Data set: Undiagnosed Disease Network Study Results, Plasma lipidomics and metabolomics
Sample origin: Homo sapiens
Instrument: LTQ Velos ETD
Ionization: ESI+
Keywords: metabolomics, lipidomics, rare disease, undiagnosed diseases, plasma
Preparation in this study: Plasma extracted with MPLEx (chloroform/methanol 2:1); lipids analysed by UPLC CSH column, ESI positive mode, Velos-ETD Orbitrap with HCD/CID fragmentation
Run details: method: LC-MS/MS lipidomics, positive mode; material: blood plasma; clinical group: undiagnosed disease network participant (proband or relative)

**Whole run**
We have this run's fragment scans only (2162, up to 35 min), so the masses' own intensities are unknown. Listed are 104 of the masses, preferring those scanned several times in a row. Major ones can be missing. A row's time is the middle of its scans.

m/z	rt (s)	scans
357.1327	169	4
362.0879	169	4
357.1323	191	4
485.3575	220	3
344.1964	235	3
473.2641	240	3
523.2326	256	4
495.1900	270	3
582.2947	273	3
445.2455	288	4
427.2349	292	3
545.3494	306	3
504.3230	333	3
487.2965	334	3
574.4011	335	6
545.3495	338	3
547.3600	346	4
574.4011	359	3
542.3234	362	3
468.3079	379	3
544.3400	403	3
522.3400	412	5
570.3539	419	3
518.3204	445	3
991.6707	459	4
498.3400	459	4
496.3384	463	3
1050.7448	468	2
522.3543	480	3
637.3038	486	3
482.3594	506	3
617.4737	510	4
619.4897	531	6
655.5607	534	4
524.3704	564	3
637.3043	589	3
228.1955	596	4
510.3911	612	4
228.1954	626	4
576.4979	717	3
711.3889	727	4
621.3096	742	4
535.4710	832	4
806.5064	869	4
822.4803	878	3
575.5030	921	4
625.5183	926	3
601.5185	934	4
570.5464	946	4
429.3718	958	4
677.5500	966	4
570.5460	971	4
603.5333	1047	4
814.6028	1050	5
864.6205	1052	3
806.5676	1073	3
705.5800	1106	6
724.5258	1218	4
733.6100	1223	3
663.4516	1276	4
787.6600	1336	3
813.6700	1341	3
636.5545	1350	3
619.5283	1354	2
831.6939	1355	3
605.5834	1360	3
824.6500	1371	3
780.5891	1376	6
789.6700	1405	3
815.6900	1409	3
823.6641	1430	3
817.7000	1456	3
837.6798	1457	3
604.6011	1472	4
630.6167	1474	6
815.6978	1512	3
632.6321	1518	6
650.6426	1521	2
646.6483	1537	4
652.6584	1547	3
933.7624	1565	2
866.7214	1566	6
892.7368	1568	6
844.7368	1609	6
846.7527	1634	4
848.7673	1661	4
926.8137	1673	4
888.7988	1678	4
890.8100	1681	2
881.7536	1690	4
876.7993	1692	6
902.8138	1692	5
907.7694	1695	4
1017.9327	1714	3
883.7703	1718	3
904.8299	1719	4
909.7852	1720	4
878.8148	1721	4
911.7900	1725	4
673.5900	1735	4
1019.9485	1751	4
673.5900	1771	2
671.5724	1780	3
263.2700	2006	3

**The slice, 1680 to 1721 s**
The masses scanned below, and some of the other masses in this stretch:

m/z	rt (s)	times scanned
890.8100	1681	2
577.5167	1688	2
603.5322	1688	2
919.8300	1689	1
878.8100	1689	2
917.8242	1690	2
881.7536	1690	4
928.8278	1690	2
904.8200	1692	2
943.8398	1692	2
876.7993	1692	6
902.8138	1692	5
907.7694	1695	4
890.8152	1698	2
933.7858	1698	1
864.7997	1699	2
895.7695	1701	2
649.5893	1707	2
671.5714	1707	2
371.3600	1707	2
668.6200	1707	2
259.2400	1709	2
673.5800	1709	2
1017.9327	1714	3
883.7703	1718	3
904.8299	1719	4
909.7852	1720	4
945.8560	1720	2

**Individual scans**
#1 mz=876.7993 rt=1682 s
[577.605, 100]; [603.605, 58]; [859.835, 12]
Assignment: The ion is C55H106NO6+. This scan alone may not settle the call.

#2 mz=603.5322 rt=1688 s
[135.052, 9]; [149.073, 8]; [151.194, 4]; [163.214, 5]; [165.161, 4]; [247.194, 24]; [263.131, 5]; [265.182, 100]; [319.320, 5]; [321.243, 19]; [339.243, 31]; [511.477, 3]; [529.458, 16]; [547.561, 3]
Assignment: Ion formula probably C39H71O4+. This scan alone may not settle the call.

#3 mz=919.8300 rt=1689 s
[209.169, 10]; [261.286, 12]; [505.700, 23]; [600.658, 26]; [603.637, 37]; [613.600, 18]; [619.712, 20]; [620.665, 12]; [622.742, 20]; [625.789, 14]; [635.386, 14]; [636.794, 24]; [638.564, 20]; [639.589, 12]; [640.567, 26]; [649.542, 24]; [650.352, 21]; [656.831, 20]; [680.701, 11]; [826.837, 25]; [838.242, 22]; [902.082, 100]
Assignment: Ion formula probably C57H109N2O6+. The selected precursor is its M+2 isotope peak.

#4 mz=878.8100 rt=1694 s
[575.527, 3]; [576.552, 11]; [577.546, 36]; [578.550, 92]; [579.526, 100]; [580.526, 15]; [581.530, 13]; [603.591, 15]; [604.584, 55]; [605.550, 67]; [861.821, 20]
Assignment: Ion formula probably C55H108NO6+. This scan alone may not settle the call.

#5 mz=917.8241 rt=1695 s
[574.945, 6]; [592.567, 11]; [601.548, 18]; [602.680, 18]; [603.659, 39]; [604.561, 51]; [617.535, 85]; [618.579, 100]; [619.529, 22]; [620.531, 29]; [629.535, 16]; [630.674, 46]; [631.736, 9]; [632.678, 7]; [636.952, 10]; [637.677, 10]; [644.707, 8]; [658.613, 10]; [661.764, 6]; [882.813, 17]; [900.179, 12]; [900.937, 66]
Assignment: Ion formula probably C57H109N2O6+. This ion alone may not settle the call.

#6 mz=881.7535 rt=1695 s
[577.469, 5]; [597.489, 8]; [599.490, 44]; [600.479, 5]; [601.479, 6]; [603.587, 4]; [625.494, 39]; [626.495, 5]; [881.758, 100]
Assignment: The ion is C55H102NaO6+. This scan alone may not settle the call.

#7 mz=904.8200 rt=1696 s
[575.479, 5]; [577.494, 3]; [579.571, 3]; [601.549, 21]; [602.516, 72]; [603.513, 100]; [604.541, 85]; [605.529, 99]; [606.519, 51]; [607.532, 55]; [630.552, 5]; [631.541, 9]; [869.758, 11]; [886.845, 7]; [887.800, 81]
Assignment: Ion formula probably C57H108NO6+. The selected precursor is its M+2 isotope peak.

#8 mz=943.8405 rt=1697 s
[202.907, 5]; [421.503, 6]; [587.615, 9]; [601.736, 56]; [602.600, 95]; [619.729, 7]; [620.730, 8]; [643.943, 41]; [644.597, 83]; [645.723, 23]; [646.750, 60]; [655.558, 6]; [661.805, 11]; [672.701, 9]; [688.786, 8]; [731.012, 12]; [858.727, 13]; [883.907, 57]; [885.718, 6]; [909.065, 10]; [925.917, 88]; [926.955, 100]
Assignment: Ion formula probably C59H111N2O6+. This ion alone may not settle the call.

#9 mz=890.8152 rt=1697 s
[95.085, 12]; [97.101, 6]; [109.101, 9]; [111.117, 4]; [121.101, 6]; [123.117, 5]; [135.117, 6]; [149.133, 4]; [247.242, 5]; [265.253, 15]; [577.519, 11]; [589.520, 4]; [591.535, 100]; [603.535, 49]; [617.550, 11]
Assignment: triacylglycerol; TG 53:2; C56H104O6; [M+NH4]+. Sum composition; the individual chains are not resolved.
Peak assignments: 617.550 = C40H73O4+ | 603.535 = C39H71O4+ | 591.535 = C38H71O4+ | 577.519 = C37H69O4+ | 265.253 = C18H33O+ | 247.242 = C18H31+ | 135.117 = C10H15+ | 123.117 = C9H15+ | 121.101 = C9H13+ | 109.101 = C8H13+ | 97.101 = C7H13+ | 95.085 = C7H11+

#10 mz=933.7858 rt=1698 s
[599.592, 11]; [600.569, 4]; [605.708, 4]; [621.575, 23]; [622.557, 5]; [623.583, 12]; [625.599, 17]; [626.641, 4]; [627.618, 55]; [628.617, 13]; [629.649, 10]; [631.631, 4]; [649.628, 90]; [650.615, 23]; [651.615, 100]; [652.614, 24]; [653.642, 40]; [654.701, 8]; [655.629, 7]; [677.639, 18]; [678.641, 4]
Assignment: The ion is C59H106NaO6+. This ion alone may not settle the call.

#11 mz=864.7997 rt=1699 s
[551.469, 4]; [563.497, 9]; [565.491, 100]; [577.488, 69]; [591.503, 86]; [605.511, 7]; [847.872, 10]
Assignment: Ion formula probably C54H106NO6+. Some main peaks are unassigned, so the spectrum may be mixed.

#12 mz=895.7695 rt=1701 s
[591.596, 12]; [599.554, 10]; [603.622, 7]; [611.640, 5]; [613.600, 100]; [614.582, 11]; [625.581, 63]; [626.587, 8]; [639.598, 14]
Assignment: Elutes with scan 9, and together they fit one molecule, C56H104O6, as [M+NH4]+ there and [M+Na]+ here. The ion is then C56H104NaO6+.

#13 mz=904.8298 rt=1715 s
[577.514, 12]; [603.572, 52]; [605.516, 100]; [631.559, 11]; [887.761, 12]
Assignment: Ion formula probably C57H110NO6+.
Peak assignments: 605.516 = C38H69O5+ | 603.572 = C40H75O3+

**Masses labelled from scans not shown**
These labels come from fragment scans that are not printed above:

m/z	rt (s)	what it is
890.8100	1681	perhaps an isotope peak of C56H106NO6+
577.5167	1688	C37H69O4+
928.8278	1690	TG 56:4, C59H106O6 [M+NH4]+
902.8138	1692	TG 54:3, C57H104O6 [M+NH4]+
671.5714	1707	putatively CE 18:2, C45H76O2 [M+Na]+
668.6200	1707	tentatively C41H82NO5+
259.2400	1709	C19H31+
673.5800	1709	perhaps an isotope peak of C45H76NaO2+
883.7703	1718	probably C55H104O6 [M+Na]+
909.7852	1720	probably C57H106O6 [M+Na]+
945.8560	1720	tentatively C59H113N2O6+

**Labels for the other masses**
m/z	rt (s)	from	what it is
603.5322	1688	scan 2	tentatively C39H71O4+
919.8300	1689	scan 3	perhaps an isotope peak of C57H109N2O6+
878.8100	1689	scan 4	tentatively C55H108NO6+
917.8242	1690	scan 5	tentatively C57H109N2O6+
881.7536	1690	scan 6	probably C55H102NaO6+
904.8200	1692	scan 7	perhaps an isotope peak of C57H108NO6+
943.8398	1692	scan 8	tentatively C59H111N2O6+
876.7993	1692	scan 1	probably C55H106NO6+
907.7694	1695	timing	probably [M+Na]+ of the molecule that gives 902.8138 (TG 54:3)
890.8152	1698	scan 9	TG 53:2, C56H104O6 [M+NH4]+
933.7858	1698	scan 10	probably C59H106NaO6+
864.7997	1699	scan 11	tentatively C54H106NO6+ (the spectrum may be mixed)
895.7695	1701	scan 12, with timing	probably [M+Na]+ of the molecule that gives 890.8152 (TG 53:2)
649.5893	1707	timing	probably [M+H]+ of the molecule that gives 671.5714 (putatively CE 18:2)
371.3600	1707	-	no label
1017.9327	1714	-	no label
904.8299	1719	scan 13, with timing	probably [M+NH4]+ of the molecule that gives 909.7852 (C57H106O6)

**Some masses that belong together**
- At 1692 s, 2 masses probably come from one molecule, TG 54:3 (C57H104O6): 902.8138 [M+NH4]+ and 907.7694 [M+Na]+.
- At 1698 s, 2 masses probably come from one molecule, TG 53:2 (C56H104O6): 890.8152 [M+NH4]+ and 895.7695 [M+Na]+.
- At 1707 s, 2 masses probably come from one molecule, putatively CE 18:2 (C45H76O2): 671.5714 [M+Na]+ and 649.5893 [M+H]+.
- At 1720 s, 2 masses probably come from one molecule, C57H106O6: 909.7852 [M+Na]+ and 904.8299 [M+NH4]+.